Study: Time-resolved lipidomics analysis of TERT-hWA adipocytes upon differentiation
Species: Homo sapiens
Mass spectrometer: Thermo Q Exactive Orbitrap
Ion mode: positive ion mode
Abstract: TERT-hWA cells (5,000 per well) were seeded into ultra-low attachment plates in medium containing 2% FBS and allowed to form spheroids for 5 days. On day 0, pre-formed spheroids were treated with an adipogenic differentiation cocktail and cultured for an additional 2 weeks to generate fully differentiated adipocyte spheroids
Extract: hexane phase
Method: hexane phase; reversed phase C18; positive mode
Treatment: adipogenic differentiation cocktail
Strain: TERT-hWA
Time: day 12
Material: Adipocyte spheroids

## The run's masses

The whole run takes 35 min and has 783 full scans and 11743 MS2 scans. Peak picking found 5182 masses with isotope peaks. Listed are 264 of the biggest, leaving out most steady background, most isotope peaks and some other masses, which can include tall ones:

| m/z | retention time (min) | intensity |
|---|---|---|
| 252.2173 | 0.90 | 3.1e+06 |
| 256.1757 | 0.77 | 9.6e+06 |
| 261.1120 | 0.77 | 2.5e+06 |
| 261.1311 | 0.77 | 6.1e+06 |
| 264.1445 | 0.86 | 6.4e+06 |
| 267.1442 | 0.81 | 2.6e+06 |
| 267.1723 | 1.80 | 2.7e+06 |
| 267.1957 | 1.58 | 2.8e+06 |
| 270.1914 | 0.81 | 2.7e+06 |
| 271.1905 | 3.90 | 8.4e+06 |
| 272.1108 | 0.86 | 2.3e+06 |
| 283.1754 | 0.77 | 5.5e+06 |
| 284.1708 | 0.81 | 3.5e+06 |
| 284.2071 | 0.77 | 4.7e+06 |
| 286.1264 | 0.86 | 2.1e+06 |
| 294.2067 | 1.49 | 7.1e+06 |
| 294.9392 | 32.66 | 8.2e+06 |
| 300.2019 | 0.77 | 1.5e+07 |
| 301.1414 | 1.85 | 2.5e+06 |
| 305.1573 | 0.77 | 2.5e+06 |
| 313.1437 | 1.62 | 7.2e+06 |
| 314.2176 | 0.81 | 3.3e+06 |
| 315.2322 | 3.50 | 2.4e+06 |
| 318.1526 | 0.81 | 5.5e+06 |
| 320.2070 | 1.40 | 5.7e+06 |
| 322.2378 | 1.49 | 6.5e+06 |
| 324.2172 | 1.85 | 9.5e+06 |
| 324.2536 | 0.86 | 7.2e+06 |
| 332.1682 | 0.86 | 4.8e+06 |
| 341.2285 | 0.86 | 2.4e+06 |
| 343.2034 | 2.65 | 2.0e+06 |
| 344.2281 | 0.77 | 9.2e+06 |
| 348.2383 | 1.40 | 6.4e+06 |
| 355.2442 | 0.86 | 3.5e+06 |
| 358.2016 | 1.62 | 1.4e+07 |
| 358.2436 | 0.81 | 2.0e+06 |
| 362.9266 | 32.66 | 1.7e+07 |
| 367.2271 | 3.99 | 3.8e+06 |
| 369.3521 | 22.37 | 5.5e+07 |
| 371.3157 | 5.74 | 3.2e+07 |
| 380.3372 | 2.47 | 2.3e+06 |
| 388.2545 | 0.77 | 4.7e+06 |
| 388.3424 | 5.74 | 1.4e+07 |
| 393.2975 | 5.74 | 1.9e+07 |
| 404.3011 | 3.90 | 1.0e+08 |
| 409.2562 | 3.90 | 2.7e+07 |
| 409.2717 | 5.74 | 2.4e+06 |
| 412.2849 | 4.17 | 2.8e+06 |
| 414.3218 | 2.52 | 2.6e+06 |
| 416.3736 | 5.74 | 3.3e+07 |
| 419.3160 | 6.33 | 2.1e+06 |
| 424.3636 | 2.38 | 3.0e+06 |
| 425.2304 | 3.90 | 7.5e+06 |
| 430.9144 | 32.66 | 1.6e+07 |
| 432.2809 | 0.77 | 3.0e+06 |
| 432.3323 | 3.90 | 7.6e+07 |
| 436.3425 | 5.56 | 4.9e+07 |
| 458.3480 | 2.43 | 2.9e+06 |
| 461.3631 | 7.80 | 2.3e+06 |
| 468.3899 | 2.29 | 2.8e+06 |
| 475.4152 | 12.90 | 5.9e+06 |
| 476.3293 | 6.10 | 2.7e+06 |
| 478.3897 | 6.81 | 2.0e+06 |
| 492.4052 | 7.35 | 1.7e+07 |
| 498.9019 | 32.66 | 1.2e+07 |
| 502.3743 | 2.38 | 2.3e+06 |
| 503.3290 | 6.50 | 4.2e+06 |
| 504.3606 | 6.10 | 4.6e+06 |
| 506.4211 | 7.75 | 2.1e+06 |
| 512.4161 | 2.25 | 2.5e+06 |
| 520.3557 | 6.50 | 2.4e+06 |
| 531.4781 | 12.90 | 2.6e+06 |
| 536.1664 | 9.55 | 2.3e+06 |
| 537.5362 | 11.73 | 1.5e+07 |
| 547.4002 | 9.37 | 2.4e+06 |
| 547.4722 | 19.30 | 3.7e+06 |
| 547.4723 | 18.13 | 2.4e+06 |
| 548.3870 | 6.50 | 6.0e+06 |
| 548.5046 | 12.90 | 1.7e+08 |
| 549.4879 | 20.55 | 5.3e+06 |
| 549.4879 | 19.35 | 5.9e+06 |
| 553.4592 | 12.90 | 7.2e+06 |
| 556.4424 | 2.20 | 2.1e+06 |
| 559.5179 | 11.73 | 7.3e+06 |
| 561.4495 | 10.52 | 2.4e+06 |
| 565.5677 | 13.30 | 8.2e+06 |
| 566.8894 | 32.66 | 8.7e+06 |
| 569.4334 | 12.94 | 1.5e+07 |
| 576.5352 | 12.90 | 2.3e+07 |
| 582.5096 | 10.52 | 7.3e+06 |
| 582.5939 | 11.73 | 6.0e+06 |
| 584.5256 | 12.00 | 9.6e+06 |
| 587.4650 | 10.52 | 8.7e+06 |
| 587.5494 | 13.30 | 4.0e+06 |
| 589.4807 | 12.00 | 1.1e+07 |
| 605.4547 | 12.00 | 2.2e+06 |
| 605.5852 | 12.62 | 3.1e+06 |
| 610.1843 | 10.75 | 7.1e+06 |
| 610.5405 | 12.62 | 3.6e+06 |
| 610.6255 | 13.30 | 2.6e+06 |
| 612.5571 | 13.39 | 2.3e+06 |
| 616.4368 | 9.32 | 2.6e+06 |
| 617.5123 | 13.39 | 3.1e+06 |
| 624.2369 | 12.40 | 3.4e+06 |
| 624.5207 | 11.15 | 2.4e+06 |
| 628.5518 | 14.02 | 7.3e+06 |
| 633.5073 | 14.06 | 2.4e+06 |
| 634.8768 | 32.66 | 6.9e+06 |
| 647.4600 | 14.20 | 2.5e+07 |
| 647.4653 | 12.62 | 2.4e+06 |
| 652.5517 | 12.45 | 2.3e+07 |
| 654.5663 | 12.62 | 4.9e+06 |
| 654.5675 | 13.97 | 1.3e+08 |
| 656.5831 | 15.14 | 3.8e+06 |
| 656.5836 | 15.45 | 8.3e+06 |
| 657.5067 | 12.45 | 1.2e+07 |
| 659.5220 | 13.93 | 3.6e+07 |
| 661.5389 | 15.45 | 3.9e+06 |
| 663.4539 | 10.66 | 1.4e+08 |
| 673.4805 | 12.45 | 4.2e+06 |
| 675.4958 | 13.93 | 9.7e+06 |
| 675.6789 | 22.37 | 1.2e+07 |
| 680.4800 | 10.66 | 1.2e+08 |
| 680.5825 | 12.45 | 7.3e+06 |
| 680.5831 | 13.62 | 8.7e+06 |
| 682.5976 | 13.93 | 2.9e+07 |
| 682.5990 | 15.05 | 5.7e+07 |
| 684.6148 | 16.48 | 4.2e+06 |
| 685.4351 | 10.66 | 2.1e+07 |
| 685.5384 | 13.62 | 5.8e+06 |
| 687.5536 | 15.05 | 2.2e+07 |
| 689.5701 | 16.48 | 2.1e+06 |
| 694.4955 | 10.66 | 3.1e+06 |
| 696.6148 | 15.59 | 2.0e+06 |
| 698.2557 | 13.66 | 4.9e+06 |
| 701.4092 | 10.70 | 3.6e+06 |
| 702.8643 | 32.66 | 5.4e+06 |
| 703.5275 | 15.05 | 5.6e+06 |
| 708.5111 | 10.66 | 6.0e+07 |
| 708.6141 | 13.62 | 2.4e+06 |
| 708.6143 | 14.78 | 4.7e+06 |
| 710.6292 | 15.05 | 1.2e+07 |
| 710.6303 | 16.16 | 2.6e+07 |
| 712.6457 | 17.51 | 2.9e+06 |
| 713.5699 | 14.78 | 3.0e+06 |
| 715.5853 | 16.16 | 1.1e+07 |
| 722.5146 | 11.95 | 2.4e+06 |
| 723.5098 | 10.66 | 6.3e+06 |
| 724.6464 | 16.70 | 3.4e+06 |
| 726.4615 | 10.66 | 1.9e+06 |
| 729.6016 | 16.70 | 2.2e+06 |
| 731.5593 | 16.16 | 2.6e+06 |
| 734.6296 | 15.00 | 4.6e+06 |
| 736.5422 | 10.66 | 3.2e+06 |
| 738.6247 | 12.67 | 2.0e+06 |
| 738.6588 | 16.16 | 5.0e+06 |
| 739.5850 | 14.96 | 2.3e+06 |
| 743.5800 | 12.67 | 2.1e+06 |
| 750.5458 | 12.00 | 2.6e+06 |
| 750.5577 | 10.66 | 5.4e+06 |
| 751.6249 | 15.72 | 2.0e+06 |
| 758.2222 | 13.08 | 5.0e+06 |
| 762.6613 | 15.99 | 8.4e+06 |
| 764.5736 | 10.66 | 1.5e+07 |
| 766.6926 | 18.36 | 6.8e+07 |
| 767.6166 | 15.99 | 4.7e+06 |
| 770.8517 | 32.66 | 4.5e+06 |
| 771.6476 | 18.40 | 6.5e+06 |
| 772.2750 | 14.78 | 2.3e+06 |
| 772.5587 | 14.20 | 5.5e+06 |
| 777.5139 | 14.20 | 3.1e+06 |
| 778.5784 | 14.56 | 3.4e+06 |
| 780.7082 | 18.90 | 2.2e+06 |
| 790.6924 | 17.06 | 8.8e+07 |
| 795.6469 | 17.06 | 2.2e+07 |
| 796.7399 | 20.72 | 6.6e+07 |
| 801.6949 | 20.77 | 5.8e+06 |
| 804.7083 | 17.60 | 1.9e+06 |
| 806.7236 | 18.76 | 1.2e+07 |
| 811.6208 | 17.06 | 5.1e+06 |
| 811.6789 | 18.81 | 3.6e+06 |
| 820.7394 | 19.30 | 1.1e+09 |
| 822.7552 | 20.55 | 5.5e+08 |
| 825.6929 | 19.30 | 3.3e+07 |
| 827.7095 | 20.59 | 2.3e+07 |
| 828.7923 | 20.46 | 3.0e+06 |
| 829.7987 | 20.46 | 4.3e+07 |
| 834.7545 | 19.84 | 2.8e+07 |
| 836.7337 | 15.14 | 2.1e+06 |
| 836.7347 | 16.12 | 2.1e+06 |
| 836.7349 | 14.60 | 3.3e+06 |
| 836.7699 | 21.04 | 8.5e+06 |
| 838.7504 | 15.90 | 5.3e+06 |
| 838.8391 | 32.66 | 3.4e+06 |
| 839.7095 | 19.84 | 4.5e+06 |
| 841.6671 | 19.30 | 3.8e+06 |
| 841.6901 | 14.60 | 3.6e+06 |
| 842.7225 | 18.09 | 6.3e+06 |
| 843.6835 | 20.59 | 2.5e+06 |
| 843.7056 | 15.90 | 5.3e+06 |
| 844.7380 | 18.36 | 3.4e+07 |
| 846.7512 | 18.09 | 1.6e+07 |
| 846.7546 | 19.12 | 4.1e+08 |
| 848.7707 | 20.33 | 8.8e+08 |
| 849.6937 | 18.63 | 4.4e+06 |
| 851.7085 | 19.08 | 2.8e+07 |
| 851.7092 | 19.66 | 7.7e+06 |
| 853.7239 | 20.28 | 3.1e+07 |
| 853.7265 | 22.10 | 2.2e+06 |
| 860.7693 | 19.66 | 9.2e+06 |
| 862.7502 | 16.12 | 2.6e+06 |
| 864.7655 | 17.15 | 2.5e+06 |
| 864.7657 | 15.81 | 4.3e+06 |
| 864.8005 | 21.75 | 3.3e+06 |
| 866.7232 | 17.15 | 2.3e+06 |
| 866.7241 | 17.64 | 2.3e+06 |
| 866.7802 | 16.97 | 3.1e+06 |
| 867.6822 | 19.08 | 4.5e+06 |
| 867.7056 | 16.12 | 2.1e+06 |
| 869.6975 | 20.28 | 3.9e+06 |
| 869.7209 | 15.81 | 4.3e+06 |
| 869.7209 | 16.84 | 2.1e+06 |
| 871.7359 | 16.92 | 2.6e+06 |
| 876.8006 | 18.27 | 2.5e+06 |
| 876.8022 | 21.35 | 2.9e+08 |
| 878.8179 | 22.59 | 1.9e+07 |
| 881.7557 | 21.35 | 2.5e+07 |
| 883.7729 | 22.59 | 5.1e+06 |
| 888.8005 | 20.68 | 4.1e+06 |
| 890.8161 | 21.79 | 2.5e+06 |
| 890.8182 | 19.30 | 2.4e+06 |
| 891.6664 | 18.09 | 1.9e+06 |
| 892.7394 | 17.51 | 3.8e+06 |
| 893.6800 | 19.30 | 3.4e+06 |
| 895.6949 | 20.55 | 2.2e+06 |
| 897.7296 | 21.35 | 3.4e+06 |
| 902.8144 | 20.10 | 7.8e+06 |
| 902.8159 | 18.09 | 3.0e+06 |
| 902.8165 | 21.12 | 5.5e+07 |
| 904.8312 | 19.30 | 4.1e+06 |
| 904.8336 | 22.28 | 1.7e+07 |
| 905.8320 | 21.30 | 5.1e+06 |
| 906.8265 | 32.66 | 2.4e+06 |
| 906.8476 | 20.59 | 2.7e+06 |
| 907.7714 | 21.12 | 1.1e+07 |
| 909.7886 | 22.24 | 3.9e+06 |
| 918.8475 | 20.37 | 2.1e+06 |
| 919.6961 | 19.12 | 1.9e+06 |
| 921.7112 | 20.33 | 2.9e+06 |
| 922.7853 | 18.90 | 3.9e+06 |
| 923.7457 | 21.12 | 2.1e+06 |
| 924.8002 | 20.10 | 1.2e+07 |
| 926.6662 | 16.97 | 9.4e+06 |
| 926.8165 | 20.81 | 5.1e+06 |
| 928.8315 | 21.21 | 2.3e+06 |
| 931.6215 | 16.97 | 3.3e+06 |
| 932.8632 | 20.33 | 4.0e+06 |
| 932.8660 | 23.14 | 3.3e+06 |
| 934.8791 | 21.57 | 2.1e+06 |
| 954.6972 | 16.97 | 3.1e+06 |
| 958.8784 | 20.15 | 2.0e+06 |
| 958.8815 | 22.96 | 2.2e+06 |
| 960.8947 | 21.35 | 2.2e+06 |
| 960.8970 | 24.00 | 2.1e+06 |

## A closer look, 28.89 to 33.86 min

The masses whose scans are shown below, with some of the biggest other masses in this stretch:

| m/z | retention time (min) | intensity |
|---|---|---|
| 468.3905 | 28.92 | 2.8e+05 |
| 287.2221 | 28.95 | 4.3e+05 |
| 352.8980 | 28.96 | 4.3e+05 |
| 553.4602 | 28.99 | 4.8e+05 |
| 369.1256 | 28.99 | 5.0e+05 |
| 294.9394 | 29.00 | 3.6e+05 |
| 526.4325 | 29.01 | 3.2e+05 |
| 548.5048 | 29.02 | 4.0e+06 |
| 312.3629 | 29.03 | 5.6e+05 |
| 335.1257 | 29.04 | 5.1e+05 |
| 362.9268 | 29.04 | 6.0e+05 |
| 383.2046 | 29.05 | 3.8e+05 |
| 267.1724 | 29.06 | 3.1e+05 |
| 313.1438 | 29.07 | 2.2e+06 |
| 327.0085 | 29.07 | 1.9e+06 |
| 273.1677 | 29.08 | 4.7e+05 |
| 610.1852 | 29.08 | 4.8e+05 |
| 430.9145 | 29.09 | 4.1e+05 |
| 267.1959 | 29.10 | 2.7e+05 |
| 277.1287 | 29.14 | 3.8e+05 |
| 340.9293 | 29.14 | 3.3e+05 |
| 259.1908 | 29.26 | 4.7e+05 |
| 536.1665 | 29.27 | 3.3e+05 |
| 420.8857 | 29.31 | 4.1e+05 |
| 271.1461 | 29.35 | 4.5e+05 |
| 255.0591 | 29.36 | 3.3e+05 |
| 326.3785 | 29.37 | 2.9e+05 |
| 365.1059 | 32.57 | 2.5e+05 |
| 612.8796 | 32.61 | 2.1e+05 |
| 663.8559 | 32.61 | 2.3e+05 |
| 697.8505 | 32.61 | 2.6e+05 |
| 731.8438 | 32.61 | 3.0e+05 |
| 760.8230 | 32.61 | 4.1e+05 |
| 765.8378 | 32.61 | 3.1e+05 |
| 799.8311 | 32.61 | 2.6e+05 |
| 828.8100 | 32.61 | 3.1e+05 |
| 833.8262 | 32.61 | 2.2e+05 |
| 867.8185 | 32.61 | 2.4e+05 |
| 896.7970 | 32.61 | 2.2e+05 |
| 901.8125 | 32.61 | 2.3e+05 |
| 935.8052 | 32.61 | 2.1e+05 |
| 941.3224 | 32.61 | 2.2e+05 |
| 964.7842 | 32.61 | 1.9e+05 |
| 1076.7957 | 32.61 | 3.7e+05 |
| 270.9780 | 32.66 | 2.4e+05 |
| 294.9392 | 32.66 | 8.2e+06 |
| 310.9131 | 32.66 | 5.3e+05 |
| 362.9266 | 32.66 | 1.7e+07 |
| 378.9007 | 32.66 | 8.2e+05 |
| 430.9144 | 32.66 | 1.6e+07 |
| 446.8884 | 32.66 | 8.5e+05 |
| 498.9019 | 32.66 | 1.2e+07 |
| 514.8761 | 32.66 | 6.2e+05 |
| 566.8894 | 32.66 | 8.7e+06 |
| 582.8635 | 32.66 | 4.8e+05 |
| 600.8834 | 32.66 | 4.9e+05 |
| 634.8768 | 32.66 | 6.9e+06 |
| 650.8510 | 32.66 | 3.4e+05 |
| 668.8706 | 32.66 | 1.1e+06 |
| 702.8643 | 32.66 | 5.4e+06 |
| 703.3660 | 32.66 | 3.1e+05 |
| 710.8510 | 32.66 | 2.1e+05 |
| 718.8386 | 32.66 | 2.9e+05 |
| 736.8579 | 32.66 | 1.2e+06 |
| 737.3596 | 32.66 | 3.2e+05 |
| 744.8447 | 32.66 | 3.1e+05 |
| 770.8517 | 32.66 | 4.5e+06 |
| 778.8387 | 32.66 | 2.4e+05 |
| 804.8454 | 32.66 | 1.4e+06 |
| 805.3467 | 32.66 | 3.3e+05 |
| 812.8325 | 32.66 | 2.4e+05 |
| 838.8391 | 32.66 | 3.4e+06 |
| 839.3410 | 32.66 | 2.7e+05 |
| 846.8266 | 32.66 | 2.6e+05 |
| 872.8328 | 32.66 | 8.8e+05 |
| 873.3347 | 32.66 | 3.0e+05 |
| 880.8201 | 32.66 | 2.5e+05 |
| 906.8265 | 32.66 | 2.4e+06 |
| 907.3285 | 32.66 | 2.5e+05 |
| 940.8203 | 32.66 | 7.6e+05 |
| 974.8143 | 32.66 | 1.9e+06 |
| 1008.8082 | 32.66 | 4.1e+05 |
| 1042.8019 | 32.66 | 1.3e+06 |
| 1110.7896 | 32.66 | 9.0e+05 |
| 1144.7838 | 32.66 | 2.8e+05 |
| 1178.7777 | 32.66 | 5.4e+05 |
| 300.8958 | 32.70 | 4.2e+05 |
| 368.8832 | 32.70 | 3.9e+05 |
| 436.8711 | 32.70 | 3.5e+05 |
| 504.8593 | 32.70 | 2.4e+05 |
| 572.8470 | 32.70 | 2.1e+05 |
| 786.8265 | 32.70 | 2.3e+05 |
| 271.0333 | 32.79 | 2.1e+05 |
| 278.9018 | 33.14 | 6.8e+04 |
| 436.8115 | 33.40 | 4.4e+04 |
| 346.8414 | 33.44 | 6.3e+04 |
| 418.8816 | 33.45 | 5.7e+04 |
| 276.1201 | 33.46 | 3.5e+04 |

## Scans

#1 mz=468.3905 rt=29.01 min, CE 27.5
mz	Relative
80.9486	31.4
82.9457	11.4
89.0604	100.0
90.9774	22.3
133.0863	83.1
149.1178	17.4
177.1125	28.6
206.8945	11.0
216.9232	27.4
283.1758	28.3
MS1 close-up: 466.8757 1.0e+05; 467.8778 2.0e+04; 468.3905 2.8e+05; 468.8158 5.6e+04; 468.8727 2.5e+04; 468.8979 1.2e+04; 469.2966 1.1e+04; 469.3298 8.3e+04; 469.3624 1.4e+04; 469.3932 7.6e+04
Ion C24H54NO7+, likely [M+NH4]+ of C24H50O7; structure open. Class: Organooxygen compounds.
Peak formulas, by exact mass:
- 149.1178 C7H17O3+
- 283.1758 C12H27O7+
Ranked candidates for C24H50O7 [M+NH4]+:
- Hexaethylene glycol monododecyl ether, CCCCCCCCCCCCOCCOCCOCCOCCOCCOCCO, p=0.29
- not listed, p=0.71

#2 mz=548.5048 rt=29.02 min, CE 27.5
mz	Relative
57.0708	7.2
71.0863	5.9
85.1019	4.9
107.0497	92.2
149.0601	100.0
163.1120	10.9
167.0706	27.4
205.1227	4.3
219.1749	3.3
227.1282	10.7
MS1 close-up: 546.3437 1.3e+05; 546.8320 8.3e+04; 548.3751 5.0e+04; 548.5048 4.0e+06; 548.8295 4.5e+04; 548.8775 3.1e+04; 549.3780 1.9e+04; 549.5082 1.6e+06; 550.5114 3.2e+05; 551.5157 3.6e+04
[M+NH4]+ of C35H62O3; probably Irganox 1076, CCCCCCCCCCCCCCCCCCOC(=O)CCc1cc(C(C)(C)C)c(O)c(C(C)(C)C)c1 or a near isomer. Class: Fatty Acyls.
Peak formulas, by exact mass:
- 57.0708 C4H9+
- 71.0863 C5H11+
- 85.1019 C6H13+
- 107.0497 C7H7O+
- 149.0601 C9H9O2+
- 163.1120 C11H15O+
- 167.0706 C9H11O3+
- 205.1227 C13H17O2+

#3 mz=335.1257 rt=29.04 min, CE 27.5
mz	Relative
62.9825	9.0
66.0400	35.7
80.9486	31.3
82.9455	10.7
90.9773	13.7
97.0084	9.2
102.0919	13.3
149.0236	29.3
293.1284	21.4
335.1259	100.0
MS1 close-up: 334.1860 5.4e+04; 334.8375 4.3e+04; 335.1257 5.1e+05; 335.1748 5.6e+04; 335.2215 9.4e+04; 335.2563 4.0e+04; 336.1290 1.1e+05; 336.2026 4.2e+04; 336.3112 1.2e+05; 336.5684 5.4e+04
The ion is C19H20NaO4+. Another ion of the same compound would help confirm this.

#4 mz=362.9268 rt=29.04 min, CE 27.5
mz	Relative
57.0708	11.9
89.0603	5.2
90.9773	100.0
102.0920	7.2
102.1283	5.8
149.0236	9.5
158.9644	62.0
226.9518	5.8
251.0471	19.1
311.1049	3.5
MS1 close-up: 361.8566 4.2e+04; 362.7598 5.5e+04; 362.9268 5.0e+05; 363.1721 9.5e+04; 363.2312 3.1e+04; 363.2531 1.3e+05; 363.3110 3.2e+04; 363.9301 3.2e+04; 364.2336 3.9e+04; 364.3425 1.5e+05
Likely salt cluster ion.

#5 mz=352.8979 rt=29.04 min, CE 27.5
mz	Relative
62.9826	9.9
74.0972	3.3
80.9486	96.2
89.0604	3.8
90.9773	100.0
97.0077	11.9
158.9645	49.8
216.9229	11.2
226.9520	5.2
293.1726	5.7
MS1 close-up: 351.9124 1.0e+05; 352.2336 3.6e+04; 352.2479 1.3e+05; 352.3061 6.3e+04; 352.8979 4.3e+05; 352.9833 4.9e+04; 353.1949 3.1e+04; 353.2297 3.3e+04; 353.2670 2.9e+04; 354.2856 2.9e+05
Likely inorganic or metal-containing ion.

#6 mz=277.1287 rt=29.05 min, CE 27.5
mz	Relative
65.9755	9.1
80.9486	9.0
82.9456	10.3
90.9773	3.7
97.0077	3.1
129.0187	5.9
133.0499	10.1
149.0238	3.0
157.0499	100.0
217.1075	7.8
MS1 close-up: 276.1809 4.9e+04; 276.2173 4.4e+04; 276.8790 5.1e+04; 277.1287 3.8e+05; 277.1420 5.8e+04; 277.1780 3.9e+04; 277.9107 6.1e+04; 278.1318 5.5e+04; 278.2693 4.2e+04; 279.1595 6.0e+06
Likely Triethyl citrate, CCOC(=O)CC(O)(CC(=O)OCC)C(=O)OCC (C12H20O7, [M+H]+). Class: Carboxylic acids and derivatives.
Peak formulas, by exact mass:
- 129.0187 C5H5O4+
- 133.0499 C5H9O4+
- 157.0499 C7H9O4+
- 217.1075 C10H17O5+ loss of C2H4O2
Ranked candidates for C12H20O7 [M+H]+:
- Triethyl citrate, CCOC(=O)CC(O)(CC(=O)OCC)C(=O)OCC, p=0.88
- not listed, p=0.12

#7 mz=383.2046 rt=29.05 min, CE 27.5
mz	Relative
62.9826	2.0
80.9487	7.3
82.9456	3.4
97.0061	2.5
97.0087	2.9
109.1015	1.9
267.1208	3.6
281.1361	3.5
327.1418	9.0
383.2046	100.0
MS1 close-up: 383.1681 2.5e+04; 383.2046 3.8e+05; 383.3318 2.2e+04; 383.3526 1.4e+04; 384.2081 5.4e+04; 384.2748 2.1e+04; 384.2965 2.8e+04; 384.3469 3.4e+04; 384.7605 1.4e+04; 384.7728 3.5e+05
Likely Tributyl citrate, CCCCOC(=O)CC(O)(CC(=O)OCCCC)C(=O)OCCCC (C18H32O7, [M+Na]+).

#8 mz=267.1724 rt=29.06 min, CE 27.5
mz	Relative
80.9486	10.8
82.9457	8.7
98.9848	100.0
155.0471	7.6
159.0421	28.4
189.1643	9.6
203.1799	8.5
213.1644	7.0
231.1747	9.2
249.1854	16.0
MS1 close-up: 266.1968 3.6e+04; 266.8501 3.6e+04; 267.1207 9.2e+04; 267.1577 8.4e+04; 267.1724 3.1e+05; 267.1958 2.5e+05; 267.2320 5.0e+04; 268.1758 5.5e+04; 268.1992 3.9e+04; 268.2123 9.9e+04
Tentative composition C12H28O4P+. This scan alone may not settle the call. The spectrum may be mixed.
Peak formulas, by exact mass:
- 98.9848 H4O4P+
- 155.0471 C4H12O4P+
Ranked candidates for C12H27O4P [M+H]+:
- Tributyl phosphate, CCCCOP(=O)(OCCCC)OCCCC, p=0.19
- Triisobutyl phosphate, CC(C)COP(=O)(OCC(C)C)OCC(C)C, p=0.05
- butyl 2-ethylhexyl hydrogen phosphate, CCCCOP(=O)(O)OCC(CC)CCCC, p=0.04
- not listed, p=0.72

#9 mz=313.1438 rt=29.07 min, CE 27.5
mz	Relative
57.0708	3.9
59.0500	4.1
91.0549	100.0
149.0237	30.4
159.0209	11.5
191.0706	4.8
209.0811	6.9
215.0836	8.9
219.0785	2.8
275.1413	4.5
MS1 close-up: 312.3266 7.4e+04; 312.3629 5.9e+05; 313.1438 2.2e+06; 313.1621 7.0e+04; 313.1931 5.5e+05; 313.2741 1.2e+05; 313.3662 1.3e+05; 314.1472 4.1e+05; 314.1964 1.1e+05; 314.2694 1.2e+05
[M+H]+ of C19H20O4; probably Benzyl butyl phthalate, CCCCOC(=O)c1ccccc1C(=O)OCc1ccccc1 or a near isomer. Class: Benzene and substituted derivatives.
Peak formulas, by exact mass:
- 59.0500 C3H7O+
- 91.0549 C7H7+
- 149.0237 C8H5O3+
- 191.0706 C11H11O3+
- 209.0811 C11H13O4+

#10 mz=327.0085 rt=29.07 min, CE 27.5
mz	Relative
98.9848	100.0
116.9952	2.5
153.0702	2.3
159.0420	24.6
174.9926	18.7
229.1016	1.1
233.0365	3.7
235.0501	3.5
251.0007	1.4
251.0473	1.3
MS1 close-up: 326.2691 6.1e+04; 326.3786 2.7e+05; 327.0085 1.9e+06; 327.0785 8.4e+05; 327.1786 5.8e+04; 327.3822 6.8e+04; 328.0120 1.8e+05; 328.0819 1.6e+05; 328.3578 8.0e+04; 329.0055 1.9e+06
Tentative composition C9H19Cl3O4P+.

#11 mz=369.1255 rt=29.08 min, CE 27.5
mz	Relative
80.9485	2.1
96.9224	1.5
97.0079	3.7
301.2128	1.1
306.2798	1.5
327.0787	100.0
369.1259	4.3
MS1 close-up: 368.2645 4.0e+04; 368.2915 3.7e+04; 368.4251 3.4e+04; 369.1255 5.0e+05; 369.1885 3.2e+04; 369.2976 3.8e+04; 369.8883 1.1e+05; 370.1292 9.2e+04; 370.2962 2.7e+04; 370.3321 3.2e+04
[M+H]+ of C21H21O4P; best candidate, uncertain: 2-Isopropylphenyl diphenyl phosphate, CC(C)c1ccccc1OP(=O)(Oc1ccccc1)Oc1ccccc1. Class: Organic phosphoric acids and derivatives.
Peak formulas, by exact mass:
- 327.0787 C18H16O4P+ loss of C3H6
- 369.1259 precursor
Ranked candidates for C21H21O4P [M+H]+:
- 2-Isopropylphenyl diphenyl phosphate, CC(C)c1ccccc1OP(=O)(Oc1ccccc1)Oc1ccccc1, p=0.57
- diphenyl (4-propan-2-ylphenyl) phosphate, CC(C)c1ccc(OP(=O)(Oc2ccccc2)Oc2ccccc2)cc1, p=0.16
- not listed, p=0.27

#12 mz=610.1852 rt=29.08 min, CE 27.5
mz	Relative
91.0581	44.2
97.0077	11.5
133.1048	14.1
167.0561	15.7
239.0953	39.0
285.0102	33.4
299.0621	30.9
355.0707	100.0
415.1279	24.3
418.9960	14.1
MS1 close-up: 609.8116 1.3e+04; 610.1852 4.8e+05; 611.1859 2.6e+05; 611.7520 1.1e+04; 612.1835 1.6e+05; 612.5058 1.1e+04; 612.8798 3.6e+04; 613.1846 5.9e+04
Likely siloxane background ion.

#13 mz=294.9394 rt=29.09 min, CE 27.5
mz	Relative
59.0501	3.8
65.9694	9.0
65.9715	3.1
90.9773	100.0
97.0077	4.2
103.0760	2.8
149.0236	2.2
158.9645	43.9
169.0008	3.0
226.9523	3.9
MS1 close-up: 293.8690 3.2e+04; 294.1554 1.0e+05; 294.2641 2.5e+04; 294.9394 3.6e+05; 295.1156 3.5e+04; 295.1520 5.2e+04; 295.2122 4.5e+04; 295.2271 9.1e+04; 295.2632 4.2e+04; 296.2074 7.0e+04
Likely salt cluster ion.

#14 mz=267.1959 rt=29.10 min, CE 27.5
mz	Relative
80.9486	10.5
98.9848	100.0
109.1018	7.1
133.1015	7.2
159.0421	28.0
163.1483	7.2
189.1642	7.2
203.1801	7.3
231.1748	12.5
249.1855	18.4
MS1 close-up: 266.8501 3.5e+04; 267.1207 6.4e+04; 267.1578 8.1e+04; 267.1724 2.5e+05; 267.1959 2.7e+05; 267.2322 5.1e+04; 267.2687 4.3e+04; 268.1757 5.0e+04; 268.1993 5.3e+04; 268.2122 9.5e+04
Ion C16H27O3+, likely [M+H]+ of C16H26O3; structure open. Much of the strong signal is not assigned to this ion. The spectrum may be mixed.

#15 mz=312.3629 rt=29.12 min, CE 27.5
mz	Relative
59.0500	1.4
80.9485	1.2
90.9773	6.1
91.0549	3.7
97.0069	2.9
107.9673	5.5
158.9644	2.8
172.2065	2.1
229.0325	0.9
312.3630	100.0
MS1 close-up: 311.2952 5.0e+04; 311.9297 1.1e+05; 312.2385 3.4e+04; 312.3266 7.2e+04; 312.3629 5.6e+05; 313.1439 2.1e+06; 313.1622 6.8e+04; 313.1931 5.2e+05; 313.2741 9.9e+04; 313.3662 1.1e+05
Tentative composition C21H46N+. This spectrum alone may not be enough to confirm it.

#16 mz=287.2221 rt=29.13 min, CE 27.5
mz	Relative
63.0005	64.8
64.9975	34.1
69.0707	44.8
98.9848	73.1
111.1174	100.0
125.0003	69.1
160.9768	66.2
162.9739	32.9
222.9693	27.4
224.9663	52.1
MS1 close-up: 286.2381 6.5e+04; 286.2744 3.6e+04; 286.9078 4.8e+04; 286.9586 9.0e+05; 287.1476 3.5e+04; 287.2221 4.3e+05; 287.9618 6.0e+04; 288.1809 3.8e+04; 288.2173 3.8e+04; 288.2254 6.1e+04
Ion C16H31O4+, likely [M+H]+ of C16H30O4; structure open. Much of the strong signal is not assigned to this ion. The spectrum may be mixed.

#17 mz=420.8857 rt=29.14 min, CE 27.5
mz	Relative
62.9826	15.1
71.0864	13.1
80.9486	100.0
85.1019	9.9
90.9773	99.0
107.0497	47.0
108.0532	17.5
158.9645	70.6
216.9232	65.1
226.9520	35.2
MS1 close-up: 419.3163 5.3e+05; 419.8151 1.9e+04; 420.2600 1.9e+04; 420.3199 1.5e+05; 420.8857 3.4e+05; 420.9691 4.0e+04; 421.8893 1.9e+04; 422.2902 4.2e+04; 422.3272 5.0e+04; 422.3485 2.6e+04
Likely inorganic or metal-containing ion.

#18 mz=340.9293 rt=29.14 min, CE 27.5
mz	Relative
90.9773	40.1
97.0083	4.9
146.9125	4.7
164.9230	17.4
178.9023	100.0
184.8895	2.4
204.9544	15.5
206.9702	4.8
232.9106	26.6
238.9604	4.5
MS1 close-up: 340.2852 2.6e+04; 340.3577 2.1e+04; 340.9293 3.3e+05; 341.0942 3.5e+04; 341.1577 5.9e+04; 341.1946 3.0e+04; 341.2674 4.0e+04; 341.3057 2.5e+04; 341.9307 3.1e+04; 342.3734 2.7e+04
Likely inorganic or metal-containing ion.

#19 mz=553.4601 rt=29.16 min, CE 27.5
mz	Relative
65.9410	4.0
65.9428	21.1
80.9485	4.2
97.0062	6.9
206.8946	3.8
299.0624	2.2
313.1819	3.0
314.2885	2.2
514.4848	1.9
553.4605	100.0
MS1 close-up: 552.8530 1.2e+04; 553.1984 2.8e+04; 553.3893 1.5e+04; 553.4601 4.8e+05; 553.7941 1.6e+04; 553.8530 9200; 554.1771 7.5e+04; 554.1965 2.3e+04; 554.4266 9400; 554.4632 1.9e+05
The ion is C35H62NaO3+. Another ion of the same compound would help confirm this.

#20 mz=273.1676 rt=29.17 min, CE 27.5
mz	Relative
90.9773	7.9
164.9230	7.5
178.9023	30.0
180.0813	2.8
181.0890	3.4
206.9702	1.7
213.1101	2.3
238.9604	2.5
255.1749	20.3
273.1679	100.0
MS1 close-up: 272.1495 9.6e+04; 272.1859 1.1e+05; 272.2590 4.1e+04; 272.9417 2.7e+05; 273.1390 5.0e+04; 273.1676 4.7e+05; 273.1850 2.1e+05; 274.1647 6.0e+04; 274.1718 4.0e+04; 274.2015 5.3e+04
The ion is C12H26NaO5+. Another ion of the same compound would help confirm this. The spectrum may be mixed.

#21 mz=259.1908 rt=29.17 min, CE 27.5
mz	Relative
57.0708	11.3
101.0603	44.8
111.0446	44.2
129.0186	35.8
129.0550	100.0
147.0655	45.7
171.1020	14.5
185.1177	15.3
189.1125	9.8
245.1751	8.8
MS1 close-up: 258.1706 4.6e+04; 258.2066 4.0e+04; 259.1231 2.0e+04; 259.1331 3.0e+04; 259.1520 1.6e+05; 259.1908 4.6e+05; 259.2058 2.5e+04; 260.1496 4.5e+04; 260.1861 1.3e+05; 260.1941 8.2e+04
Ion C14H27O4+, likely [M+H]+ of C14H26O4; structure open. Class: Fatty Acyls.
Peak formulas, by exact mass:
- 57.0708 C4H9+
- 101.0603 C5H9O2+
- 111.0446 C6H7O2+
- 129.0550 C6H9O3+
- 147.0655 C6H11O4+
- 171.1020 C9H15O3+ loss of C5H12O
- 185.1177 C10H17O3+ loss of C4H10O
- 189.1125 C9H17O4+ loss of C5H10
- 245.1751 C13H25O4+ loss of CH2

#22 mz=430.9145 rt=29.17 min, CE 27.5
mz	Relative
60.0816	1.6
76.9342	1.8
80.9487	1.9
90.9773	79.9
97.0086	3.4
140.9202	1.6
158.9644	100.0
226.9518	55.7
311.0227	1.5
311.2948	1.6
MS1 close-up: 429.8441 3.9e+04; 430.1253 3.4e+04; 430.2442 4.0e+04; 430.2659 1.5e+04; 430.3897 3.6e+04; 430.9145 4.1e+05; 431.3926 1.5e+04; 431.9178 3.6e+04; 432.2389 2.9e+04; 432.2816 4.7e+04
Likely salt cluster ion.

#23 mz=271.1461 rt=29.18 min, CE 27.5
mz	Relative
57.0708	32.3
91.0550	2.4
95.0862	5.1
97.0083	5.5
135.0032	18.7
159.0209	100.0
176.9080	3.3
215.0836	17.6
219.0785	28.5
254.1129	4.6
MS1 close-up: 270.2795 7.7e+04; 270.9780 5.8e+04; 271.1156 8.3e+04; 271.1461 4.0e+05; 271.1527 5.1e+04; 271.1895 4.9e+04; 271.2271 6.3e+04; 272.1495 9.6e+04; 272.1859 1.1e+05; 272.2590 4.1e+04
Tentative composition C14H24O3P+. This spectrum alone may not be enough to confirm it. The spectrum may be mixed.
Peak formulas, by exact mass:
- 57.0708 C4H9+
- 95.0862 C7H11+
- 159.0209 C6H8O3P+
- 215.0836 C10H16O3P+ loss of C4H8
Ranked candidates for C14H23O3P [M+H]+:
- (2,4-ditert-butylphenyl) dihydrogen phosphite, CC(C)(C)c1ccc(OP(O)O)c(C(C)(C)C)c1, p=0.23
- not listed, p=0.77

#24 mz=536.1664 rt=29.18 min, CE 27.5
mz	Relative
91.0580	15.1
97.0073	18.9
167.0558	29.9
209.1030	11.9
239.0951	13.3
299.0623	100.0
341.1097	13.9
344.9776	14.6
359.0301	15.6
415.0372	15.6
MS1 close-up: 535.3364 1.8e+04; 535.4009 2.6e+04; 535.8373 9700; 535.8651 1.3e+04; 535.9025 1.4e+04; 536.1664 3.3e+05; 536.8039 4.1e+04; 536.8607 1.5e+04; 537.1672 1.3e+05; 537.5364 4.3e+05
Likely siloxane background ion.

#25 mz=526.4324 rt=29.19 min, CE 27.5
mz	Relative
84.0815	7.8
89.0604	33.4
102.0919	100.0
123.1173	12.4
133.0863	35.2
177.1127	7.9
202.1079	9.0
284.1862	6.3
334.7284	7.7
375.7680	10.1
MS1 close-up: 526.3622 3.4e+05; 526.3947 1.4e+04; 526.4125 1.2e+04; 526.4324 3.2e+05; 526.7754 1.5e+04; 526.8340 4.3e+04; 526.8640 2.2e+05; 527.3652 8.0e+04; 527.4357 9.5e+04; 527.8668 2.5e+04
The ion is C27H60NO8+. Class: Organooxygen compounds. This scan alone may not settle the call. The spectrum may be mixed.
Peak formulas, by exact mass:
- 123.1173 C9H15+
- 202.1079 C9H16NO4+
- 284.1862 C15H26NO4+

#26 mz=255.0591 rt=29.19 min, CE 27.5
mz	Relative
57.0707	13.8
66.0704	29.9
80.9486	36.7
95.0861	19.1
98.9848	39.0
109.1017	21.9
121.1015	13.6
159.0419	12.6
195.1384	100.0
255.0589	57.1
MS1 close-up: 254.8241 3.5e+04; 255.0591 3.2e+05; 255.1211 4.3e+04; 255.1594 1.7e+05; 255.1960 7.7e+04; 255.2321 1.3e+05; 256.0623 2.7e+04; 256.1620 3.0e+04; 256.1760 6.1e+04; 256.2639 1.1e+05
No confident match or formula. The spectrum may be mixed.

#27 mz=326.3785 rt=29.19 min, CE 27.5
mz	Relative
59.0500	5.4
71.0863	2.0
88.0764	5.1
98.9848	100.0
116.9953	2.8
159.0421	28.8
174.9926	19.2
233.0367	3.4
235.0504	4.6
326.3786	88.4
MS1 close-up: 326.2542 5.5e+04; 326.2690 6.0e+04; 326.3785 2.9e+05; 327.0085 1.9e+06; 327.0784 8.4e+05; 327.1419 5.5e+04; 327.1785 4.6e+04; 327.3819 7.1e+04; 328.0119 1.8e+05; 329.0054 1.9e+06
Tentative composition C22H48N+. Much of the strong signal is not assigned to this ion.

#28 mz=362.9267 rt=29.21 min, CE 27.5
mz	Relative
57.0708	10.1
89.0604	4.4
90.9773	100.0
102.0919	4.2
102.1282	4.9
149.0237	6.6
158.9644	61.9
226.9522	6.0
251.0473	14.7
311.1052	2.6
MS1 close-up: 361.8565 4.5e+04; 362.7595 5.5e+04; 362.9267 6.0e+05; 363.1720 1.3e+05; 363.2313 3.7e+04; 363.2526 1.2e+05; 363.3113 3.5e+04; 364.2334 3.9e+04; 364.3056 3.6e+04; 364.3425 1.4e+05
Likely salt cluster ion.

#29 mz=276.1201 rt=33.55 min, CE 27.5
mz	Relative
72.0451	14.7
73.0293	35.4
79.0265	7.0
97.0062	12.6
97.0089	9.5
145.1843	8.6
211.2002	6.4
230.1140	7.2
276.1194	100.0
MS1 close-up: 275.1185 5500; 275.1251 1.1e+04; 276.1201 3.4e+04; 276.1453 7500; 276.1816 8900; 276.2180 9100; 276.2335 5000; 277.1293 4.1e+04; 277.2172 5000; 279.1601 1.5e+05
Small ions: 73.0293 C3H5O2+, 72.0451 C3H6NO+. The spectrum may be mixed.

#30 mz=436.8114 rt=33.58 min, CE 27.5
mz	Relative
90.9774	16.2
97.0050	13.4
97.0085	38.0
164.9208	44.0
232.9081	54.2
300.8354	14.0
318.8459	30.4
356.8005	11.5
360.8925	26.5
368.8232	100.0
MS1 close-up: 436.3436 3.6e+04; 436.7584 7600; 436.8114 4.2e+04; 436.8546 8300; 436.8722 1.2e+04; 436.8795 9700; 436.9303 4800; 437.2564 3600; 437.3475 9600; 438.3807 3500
Likely inorganic or metal-containing ion. The spectrum may be mixed.

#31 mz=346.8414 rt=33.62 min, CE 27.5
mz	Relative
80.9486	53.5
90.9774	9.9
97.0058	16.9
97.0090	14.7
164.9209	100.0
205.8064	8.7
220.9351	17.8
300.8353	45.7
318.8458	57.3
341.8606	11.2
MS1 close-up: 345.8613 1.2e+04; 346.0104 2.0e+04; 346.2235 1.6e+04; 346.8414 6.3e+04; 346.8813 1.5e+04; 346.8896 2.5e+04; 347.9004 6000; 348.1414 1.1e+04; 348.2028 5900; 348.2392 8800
Likely inorganic or metal-containing ion.

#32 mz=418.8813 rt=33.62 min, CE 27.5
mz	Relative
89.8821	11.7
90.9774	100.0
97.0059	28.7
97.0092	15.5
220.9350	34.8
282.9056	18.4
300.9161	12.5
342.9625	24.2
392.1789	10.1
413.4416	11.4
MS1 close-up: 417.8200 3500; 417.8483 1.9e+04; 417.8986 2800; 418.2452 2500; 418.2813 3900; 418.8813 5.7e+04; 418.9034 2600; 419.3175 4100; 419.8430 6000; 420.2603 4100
Likely inorganic or metal-containing ion.

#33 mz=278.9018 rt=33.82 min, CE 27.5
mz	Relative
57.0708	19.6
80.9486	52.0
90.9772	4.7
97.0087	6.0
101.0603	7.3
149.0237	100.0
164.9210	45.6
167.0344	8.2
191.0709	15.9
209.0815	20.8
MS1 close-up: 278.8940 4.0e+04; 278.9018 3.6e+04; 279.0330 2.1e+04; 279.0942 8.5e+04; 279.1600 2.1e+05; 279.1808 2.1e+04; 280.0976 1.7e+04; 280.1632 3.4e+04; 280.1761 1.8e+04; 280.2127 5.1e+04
Small ions: 57.0708 C4H9+. The spectrum may be mixed.

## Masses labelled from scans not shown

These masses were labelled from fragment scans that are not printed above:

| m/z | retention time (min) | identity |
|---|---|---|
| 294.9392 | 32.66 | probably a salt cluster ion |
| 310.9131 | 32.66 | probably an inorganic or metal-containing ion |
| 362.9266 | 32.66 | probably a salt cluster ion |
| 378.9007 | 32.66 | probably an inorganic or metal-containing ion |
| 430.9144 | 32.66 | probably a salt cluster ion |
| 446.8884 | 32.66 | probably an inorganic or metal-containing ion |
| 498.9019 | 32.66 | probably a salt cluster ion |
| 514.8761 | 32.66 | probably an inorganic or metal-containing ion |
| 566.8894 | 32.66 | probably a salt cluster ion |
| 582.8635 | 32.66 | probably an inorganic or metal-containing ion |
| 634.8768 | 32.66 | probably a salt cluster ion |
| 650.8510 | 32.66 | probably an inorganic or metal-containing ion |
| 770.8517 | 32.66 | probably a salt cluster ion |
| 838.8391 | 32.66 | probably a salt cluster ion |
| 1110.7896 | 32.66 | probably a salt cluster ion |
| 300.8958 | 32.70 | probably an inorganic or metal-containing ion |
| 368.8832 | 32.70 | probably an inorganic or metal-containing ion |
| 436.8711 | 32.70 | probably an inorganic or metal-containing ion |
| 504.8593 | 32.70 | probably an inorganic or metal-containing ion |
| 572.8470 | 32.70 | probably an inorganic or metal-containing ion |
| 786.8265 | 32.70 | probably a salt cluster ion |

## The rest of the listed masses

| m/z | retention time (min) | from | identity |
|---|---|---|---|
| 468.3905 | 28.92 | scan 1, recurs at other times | probably C24H50O7 [M+NH4]+ (perhaps background, or a peak's tail) |
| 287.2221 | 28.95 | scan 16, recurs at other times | probably C16H30O4 [M+H]+ (the spectrum may be mixed) (perhaps background, or a peak's tail) |
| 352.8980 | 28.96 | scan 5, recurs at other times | probably an inorganic or metal-containing ion (perhaps background, or a peak's tail) |
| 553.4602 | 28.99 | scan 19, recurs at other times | probably C35H62NaO3+ (perhaps background, or a peak's tail) |
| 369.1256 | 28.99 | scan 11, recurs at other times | tentatively 2-Isopropylphenyl diphenyl phosphate, C21H21O4P [M+H]+, usually a lab contaminant (perhaps background, or a peak's tail) |
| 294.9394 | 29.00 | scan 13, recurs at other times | probably a salt cluster ion (perhaps background, or a peak's tail) |
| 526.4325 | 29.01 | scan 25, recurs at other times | probably C27H60NO8+ (the spectrum may be mixed) (perhaps background, or a peak's tail) |
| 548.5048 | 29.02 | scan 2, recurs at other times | likely Irganox 1076 or an isomer, C35H62O3 [M+NH4]+, usually a lab contaminant (perhaps background, or a peak's tail) |
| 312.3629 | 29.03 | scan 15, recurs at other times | tentatively C21H46N+ (perhaps background, or a peak's tail) |
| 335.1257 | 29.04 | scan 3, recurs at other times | probably C19H20NaO4+ (perhaps background, or a peak's tail) |
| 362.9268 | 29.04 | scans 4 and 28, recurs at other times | probably a salt cluster ion (perhaps background, or a peak's tail) |
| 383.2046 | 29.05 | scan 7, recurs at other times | likely Tributyl citrate, C18H32O7 [M+Na]+, usually a lab contaminant (perhaps background, or a peak's tail) |
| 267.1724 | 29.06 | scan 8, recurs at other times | tentatively C12H28O4P+ (the spectrum may be mixed) (perhaps background, or a peak's tail) |
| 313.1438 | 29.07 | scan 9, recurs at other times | likely Benzyl butyl phthalate or an isomer, C19H20O4 [M+H]+, usually a lab contaminant (perhaps background, or a peak's tail) |
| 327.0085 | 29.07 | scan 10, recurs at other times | tentatively C9H19Cl3O4P+ (perhaps background, or a peak's tail) |
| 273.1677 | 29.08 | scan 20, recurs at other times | probably C12H26NaO5+ (the spectrum may be mixed) (perhaps background, or a peak's tail) |
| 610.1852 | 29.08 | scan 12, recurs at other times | probably a siloxane background ion (perhaps background, or a peak's tail) |
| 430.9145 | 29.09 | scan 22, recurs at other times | probably a salt cluster ion (perhaps background, or a peak's tail) |
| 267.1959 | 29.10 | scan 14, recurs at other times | probably C16H26O3 [M+H]+ (the spectrum may be mixed) (perhaps background, or a peak's tail) |
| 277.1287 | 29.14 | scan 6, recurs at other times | likely Triethyl citrate, C12H20O7 [M+H]+, usually a lab contaminant (perhaps background, or a peak's tail) |
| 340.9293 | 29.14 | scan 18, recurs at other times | probably an inorganic or metal-containing ion (perhaps background, or a peak's tail) |
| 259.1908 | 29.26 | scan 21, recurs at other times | probably C14H26O4 [M+H]+ (perhaps background, or a peak's tail) |
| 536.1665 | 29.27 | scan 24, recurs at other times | probably a siloxane background ion (perhaps background, or a peak's tail) |
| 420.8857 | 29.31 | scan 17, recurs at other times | probably an inorganic or metal-containing ion (perhaps background, or a peak's tail) |
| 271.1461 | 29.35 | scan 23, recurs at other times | tentatively C14H24O3P+ (the spectrum may be mixed) (perhaps background, or a peak's tail) |
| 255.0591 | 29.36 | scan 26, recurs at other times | no label (perhaps background, or a peak's tail) |
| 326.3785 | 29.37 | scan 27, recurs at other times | tentatively C22H48N+ (the spectrum may be mixed) (perhaps background, or a peak's tail) |
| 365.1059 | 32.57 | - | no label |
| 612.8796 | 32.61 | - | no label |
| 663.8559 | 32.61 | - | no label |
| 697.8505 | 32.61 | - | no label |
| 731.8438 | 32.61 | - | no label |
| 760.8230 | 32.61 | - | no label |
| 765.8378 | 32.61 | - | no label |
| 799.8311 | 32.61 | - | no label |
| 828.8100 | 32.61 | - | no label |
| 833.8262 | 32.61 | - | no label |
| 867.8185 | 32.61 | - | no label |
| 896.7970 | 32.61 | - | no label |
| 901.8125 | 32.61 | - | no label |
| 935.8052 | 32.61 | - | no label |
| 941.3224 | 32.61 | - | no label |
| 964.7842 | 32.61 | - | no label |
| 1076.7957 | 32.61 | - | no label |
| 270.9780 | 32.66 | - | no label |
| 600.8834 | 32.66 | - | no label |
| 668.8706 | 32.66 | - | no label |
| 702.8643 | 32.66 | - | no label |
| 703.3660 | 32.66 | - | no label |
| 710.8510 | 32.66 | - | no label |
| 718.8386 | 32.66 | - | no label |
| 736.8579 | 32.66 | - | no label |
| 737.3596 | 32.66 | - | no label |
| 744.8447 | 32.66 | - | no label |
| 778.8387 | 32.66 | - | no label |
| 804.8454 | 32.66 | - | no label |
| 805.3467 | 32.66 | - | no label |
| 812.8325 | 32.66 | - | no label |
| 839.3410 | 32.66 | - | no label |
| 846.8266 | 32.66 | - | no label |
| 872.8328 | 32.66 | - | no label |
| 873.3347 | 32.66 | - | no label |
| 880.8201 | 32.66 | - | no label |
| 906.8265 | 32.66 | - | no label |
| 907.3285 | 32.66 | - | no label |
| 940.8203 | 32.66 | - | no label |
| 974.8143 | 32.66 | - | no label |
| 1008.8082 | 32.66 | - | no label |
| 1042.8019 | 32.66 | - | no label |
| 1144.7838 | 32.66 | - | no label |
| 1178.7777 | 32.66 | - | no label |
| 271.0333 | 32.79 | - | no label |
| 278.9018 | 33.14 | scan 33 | no label |
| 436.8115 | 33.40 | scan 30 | probably an inorganic or metal-containing ion |
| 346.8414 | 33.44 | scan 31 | probably an inorganic or metal-containing ion |
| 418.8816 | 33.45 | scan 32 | probably an inorganic or metal-containing ion |
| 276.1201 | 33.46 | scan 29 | no label |